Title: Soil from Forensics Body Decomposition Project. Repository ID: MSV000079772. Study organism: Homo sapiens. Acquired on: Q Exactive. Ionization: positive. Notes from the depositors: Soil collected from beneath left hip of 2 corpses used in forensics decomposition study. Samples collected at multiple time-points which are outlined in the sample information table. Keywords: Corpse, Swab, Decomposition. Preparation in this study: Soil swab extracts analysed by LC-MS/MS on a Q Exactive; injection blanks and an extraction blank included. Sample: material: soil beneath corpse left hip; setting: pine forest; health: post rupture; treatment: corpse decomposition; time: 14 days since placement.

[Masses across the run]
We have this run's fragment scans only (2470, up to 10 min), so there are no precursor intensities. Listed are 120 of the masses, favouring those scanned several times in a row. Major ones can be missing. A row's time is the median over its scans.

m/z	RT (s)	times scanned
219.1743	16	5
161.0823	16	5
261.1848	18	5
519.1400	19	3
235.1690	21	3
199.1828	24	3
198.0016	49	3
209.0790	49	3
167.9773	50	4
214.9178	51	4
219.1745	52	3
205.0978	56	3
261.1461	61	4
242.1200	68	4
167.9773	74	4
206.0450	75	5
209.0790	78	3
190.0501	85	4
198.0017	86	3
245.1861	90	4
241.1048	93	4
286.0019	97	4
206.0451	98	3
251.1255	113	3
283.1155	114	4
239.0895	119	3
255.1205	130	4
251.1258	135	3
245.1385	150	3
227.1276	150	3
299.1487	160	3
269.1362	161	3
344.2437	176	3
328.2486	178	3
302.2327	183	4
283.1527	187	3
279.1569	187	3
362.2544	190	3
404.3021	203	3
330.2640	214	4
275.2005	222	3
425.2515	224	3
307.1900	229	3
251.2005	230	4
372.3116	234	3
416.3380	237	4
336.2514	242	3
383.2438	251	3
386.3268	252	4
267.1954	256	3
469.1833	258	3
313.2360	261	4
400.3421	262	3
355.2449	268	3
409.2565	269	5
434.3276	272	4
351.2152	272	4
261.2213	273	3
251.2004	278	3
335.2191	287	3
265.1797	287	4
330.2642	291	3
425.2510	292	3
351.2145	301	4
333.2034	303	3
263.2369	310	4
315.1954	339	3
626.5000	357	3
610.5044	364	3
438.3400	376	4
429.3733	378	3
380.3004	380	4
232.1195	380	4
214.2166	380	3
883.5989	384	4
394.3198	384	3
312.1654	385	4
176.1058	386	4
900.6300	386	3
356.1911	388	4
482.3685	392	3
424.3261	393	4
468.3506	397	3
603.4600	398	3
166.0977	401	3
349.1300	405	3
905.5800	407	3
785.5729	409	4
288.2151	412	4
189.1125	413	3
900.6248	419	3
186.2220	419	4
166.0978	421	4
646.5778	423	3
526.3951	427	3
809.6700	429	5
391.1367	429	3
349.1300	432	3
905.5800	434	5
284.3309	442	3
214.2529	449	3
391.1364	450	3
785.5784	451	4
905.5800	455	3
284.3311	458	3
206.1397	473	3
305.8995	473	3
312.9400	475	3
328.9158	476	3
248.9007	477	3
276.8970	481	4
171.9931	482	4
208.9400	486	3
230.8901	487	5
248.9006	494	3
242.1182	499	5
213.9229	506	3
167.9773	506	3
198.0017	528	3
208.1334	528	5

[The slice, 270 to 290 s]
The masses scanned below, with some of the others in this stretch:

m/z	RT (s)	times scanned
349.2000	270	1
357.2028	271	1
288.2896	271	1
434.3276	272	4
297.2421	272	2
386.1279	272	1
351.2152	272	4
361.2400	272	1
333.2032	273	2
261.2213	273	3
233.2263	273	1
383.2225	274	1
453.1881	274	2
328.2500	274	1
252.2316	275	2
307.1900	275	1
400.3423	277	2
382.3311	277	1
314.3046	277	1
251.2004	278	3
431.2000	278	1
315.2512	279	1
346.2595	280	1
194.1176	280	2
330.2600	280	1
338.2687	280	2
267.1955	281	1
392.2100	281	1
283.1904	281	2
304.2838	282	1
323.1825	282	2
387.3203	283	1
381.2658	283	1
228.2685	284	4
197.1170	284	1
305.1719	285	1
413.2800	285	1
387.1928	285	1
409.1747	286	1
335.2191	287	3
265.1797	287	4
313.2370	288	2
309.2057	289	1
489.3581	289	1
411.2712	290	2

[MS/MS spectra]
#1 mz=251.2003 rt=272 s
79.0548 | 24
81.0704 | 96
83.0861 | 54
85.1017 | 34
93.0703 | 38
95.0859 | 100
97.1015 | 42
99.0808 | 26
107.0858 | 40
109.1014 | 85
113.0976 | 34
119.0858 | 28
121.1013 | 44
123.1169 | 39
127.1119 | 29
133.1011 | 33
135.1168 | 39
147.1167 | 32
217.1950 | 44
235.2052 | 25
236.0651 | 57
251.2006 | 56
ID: Ion formula C16H27O2+; adduct and structure open. Estimated probability 1.00.
Peaks: 79.0548 C6H7+ | 81.0704 C6H9+ | 83.0861 C6H11+ | 85.1017 C6H13+ | 93.0703 C7H9+ | 95.0859 C7H11+ | 97.1015 C7H13+ | 99.0808 C6H11O+ | 107.0858 C8H11+ | 109.1014 C8H13+ | 119.0858 C9H11+ | 123.1169 C9H15+ | 127.1119 C8H15O+ | 147.1167 C11H15+ | 251.2006 C16H27O2+ (precursor)

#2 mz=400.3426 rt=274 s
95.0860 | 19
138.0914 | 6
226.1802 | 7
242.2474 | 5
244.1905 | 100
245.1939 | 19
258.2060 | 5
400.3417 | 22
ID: Ion formula probably C23H46NO4+. This scan alone may not settle the call. Estimated probability 0.87.
Peaks: 95.0860 C7H11+ | 138.0914 C8H12NO+ | 226.1802 C13H24NO2+ | 242.2474 C15H32NO+ | 244.1905 C13H26NO3+ | 258.2060 C14H28NO3+ | 400.3417 C23H46NO4+ (precursor)

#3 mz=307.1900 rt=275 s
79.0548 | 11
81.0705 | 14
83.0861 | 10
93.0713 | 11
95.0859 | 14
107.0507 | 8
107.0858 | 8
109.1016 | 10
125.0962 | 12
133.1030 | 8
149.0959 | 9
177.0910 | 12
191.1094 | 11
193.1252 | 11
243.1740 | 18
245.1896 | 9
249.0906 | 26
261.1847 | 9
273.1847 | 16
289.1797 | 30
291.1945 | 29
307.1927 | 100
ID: Ion formula C18H27O4+; adduct and structure open. Estimated probability 0.95.
Peaks: 79.0548 C6H7+ | 81.0705 C6H9+ | 83.0861 C6H11+ | 95.0859 C7H11+ | 107.0858 C8H11+ | 109.1016 C8H13+ | 125.0962 C8H13O+ | 149.0959 C10H13O+ | 177.0910 C11H13O2+ | 243.1740 C17H23O+ | 245.1896 C17H25O+ | 261.1847 C17H25O2+ | 289.1797 C18H25O3+ | 307.1927 C18H27O4+ (precursor)

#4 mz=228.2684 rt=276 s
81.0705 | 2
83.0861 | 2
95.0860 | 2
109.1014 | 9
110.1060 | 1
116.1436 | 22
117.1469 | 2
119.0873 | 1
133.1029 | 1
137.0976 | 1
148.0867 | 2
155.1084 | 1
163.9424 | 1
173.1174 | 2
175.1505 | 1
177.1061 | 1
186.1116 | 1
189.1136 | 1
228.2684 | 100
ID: Ion formula C15H34N+; adduct and structure open. Estimated probability 0.95. Likely class: Organonitrogen compounds. This scan alone may not settle the call.
Peaks: 83.0861 C6H11+ | 116.1436 C7H18N+ | 228.2684 C15H34N+ (precursor)

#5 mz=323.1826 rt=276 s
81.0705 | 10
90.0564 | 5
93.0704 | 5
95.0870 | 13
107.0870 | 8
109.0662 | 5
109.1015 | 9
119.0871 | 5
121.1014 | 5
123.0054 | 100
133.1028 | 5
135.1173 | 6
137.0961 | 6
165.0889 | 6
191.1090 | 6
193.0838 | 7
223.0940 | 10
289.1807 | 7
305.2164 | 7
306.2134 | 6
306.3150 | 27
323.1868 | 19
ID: Small ions: 109.1015 C8H13+, 93.0704 C7H9+, 81.0705 C6H9+. No confident formula. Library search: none.

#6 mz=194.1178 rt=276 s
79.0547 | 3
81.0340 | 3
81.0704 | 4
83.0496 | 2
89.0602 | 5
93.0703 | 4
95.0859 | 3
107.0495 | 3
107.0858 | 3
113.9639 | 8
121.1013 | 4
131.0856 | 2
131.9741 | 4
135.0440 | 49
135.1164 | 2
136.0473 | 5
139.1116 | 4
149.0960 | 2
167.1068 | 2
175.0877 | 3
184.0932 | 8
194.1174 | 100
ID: Ion formula probably C11H16NO2+. Estimated probability 0.76.
Peaks: 79.0547 C6H7+ | 81.0340 C5H5O+ | 81.0704 C6H9+ | 83.0496 C5H7O+ | 93.0703 C7H9+ | 95.0859 C7H11+ | 107.0495 C7H7O+ | 107.0858 C8H11+ | 131.0856 C10H11+ | 135.0440 C8H7O2+ | 139.1116 C9H15O+ | 149.0960 C10H13O+ | 167.1068 C10H15O2+ | 194.1174 C11H16NO2+ (precursor)

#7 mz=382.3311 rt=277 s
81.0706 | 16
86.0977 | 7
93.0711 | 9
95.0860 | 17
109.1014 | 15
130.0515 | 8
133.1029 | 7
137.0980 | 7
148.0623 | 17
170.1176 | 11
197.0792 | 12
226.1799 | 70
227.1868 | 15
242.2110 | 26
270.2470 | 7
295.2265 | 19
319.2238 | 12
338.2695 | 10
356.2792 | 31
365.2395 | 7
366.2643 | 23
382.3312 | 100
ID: Ion formula probably C23H44NO3+. Estimated probability 0.79.
Peaks: 81.0706 C6H9+ | 93.0711 C7H9+ | 95.0860 C7H11+ | 109.1014 C8H13+ | 170.1176 C9H16NO2+ | 226.1799 C13H24NO2+ | 242.2110 C14H28NO2+ | 295.2265 C18H31O3+ | 338.2695 C20H36NO3+ | 382.3312 C23H44NO3+ (precursor)

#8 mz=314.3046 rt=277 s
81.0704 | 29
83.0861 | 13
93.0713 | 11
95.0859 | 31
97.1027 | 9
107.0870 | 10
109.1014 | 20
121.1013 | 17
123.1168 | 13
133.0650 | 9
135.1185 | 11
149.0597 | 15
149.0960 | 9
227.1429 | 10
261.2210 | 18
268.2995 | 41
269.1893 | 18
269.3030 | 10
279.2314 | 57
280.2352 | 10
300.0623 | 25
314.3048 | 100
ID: Likely formula C19H39NO2 ([M+H]+, ion C19H40NO2+).

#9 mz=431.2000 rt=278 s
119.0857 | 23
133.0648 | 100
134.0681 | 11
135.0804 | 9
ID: Small ions: 119.0857 C9H11+. Formula candidates: C23H31N2O4S+ 0.38. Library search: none.

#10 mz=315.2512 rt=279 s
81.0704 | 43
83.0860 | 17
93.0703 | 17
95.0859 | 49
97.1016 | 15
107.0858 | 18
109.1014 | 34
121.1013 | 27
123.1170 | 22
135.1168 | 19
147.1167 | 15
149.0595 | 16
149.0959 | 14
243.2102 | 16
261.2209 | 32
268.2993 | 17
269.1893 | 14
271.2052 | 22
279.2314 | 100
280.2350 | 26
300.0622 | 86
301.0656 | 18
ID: Likely formula C18H34O4 ([M+H]+, ion C18H35O4+). Estimated probability 0.77.
Peaks: 81.0704 C6H9+ | 83.0860 C6H11+ | 93.0703 C7H9+ | 95.0859 C7H11+ | 97.1016 C7H13+ | 107.0858 C8H11+ | 109.1014 C8H13+ | 123.1170 C9H15+ | 147.1167 C11H15+ | 149.0959 C10H13O+ | 243.2102 C18H27+ | 261.2209 C18H29O+ | 279.2314 C18H31O2+
Candidates for C18H34O4 [M+H]+, with the chance of each: 10% 18-hydroxy-(9,10)-epoxy-octadecanoate, O=C(O)CCCCCCCC1OC1CCCCCCCCO | 90% none of these

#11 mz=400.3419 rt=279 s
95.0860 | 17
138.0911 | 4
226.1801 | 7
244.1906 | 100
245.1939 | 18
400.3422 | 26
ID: Ion formula probably C23H46NO4+. This scan alone may not settle the call. Estimated probability 0.87.
Peaks: 95.0860 C7H11+ | 138.0911 C8H12NO+ | 226.1801 C13H24NO2+ | 244.1906 C13H26NO3+ | 400.3422 C23H46NO4+ (precursor)

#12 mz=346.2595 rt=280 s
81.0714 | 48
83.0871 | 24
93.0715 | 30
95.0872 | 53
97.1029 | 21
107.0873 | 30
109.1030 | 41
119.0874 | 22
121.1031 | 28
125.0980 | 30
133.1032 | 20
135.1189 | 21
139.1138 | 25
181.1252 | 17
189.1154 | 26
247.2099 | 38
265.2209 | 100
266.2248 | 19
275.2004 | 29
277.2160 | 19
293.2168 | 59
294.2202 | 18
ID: Ion formula probably C18H36NO5+. Another ion of the same compound would help confirm this. Much of the strong signal is not assigned to this ion.

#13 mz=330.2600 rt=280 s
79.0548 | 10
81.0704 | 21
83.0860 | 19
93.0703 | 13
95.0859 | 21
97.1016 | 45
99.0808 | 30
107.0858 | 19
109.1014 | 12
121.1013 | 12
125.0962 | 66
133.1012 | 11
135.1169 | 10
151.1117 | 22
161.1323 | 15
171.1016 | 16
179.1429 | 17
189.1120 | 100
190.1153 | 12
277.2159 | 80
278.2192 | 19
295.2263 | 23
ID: Small ions: 109.1014 C8H13+, 107.0858 C8H11+, 97.1016 C7H13+, 95.0859 C7H11+, 93.0703 C7H9+, 83.0860 C6H11+, 81.0704 C6H9+, 79.0548 C6H7+. No confident formula. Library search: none.

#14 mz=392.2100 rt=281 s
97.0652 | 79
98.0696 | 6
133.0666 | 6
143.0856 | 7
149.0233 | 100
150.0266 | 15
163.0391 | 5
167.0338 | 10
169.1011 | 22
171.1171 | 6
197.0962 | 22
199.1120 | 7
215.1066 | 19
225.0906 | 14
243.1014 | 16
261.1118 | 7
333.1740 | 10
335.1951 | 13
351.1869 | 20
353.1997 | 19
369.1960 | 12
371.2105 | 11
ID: Small ions: 171.1171 C13H15+, 169.1011 C13H13+, 143.0856 C11H11+. No confident formula. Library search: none.

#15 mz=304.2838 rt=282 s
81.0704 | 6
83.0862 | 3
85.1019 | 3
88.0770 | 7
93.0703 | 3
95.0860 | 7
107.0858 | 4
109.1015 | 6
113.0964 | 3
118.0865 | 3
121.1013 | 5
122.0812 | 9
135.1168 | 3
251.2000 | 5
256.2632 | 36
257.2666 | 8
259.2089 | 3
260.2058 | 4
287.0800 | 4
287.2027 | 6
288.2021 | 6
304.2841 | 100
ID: Ion formula probably C17H38NO3+. Estimated probability 0.55.
Peaks: 81.0704 C6H9+ | 83.0862 C6H11+ | 85.1019 C6H13+ | 93.0703 C7H9+ | 95.0860 C7H11+ | 107.0858 C8H11+ | 109.1015 C8H13+ | 113.0964 C7H13O+ | 118.0865 C5H12NO2+ | 122.0812 C4H12NO3+ | 256.2632 C16H34NO+ | 304.2841 C17H38NO3+ (precursor)

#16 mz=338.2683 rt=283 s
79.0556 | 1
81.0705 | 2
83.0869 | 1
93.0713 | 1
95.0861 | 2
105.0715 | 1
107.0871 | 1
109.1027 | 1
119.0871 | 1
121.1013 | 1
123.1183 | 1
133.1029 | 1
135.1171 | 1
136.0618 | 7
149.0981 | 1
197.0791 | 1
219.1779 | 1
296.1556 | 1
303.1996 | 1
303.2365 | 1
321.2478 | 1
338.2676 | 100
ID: Ion formula probably C20H36NO3+. Another ion of the same compound would help confirm this.

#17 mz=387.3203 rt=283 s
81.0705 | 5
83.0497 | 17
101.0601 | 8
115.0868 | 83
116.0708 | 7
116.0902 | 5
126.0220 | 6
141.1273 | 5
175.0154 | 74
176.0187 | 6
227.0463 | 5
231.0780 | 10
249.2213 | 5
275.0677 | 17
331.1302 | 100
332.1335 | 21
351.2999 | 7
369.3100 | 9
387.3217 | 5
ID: Ion formula C21H43N2O4+; adduct and structure open.

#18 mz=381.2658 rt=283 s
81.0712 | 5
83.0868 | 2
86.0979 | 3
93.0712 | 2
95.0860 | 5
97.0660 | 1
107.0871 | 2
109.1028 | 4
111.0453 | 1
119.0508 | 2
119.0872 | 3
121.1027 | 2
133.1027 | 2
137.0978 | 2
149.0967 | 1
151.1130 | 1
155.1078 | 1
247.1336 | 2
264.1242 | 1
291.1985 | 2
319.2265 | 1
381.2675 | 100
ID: Small ions: 155.1078 C9H15O2+, 151.1130 C10H15O+, 149.0967 C10H13O+, 111.0453 C6H7O2+, 97.0660 C6H9O+, 95.0860 C7H11+. No confident formula. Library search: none.

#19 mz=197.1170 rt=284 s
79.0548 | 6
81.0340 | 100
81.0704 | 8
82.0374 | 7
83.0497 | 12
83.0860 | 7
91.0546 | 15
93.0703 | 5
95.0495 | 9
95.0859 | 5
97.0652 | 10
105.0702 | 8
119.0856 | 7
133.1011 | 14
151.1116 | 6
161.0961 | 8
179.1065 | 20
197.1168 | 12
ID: Likely formula C11H16O3 ([M+H]+, ion C11H17O3+). Estimated probability 0.95.
Peaks: 79.0548 C6H7+ | 81.0340 C5H5O+ | 81.0704 C6H9+ | 83.0497 C5H7O+ | 83.0860 C6H11+ | 91.0546 C7H7+ | 93.0703 C7H9+ | 95.0495 C6H7O+ | 95.0859 C7H11+ | 97.0652 C6H9O+ | 105.0702 C8H9+ | 119.0856 C9H11+ | 151.1116 C10H15O+ | 161.0961 C11H13O+ | 179.1065 C11H15O2+ | 197.1168 C11H17O3+ (precursor)
Candidates for C11H16O3 [M+H]+, with the chance of each: 15% 7-(furan-2-yl)heptanoic acid, O=C(O)CCCCCCc1ccco1 (in silico) | 85% none of these

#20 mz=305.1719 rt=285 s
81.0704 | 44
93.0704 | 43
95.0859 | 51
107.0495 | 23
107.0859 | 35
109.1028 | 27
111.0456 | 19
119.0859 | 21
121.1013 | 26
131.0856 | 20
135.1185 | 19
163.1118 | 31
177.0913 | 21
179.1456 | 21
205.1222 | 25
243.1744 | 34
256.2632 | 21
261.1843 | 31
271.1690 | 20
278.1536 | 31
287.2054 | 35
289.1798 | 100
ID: Small ions: 119.0859 C9H11+, 107.0859 C8H11+, 95.0859 C7H11+, 93.0704 C7H9+, 81.0704 C6H9+. No confident formula. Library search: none.

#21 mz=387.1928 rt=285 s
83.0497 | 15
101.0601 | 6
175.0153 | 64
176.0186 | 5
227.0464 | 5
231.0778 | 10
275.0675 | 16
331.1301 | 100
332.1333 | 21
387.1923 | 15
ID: Ion formula probably C19H32O6P+. Estimated probability 0.66.
Peaks: 83.0497 C5H7O+ | 101.0601 C5H9O2+ | 175.0153 C6H8O4P+ | 227.0464 C10H12O4P+ | 231.0778 C10H16O4P+ | 275.0675 C11H16O6P+ | 331.1301 C15H24O6P+ | 387.1923 C19H32O6P+ (precursor)
Candidates for C19H31O6P [M+H]+, with the chance of each: 18% CC(C)(C)c1ccc(OP2(=O)OCC(CO)(CO)CO2)c(C(C)(C)C)c1 (in silico) | 82% none of these

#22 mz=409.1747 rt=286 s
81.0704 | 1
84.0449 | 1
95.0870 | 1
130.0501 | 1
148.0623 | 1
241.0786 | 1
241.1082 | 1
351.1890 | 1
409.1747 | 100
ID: Ion formula probably C21H26N2NaO5+. Another ion of the same compound would help confirm this. Estimated probability 0.63.
Peaks: 81.0704 C6H9+ | 84.0449 C4H6NO+ | 130.0501 C5H8NO3+ | 241.0786 C8H14N2NaO5+ | 241.1082 C12H17O5+ | 409.1747 C21H26N2NaO5+ (precursor)

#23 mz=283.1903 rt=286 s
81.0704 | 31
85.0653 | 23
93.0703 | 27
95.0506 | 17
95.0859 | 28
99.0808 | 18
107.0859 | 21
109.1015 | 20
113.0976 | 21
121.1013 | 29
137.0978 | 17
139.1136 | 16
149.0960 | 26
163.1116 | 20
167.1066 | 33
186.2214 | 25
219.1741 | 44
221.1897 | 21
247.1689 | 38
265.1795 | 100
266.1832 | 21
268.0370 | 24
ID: Likely formula C16H26O4 ([M+H]+, ion C16H27O4+). Estimated probability 0.82.
Peaks: 81.0704 C6H9+ | 85.0653 C5H9O+ | 93.0703 C7H9+ | 95.0859 C7H11+ | 99.0808 C6H11O+ | 107.0859 C8H11+ | 109.1015 C8H13+ | 149.0960 C10H13O+ | 163.1116 C11H15O+ | 167.1066 C10H15O2+ | 219.1741 C15H23O+ | 221.1897 C15H25O+ | 247.1689 C16H23O2+ | 265.1795 C16H25O3+

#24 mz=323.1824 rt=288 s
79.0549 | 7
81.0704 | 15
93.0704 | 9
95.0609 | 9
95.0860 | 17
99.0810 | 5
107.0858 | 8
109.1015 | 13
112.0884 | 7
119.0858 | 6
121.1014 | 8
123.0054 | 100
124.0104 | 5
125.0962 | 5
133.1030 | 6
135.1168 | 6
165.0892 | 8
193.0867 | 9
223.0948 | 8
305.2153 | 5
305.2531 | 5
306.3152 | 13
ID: Small ions: 119.0858 C9H11+, 109.1015 C8H13+, 107.0858 C8H11+, 99.0810 C6H11O+, 95.0860 C7H11+, 95.0609 C5H7N2+, 93.0704 C7H9+, 81.0704 C6H9+, 79.0549 C6H7+. No confident formula. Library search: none.

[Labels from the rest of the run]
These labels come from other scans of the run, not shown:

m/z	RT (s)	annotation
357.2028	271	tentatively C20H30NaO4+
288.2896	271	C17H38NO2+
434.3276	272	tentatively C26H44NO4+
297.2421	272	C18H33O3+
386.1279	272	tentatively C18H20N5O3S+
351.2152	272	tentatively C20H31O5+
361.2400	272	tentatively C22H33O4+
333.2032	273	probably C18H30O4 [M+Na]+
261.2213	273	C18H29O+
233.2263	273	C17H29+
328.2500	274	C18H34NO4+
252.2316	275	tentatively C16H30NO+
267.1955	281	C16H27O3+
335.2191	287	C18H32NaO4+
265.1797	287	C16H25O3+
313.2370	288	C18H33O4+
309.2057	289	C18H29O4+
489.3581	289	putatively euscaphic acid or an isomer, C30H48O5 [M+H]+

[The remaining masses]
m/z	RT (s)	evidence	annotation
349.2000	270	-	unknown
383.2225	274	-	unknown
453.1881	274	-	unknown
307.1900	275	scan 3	C18H27O4+
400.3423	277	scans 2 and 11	tentatively C23H46NO4+
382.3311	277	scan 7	tentatively C23H44NO3+
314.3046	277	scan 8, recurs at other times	probably C19H39NO2 [M+H]+ (perhaps background, or a peak's tail)
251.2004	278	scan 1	C16H27O2+
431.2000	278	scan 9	unknown
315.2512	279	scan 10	probably C18H34O4 [M+H]+
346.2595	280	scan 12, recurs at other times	tentatively C18H36NO5+ (the spectrum may be mixed) (perhaps background, or a peak's tail)
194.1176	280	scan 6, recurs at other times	tentatively C11H16NO2+ (perhaps background, or a peak's tail)
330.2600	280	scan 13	unknown
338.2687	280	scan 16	tentatively C20H36NO3+
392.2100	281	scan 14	unknown
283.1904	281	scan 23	probably C16H26O4 [M+H]+
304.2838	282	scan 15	tentatively C17H38NO3+
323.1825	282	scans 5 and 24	unknown
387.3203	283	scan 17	probably C21H43N2O4+
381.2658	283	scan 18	unknown
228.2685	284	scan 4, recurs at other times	probably C15H34N+ (perhaps background, or a peak's tail)
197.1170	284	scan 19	probably C11H16O3 [M+H]+
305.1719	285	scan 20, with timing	probably [M+Na]+ of the molecule that gives 283.1904 (C16H26O4)
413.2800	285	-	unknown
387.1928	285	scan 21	tentatively C19H32O6P+
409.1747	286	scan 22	tentatively C21H26N2NaO5+
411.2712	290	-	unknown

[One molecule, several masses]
- At 281 s, 2 masses probably come from one molecule, C16H26O4: 283.1904 [M+H]+ and 305.1719 [M+Na]+.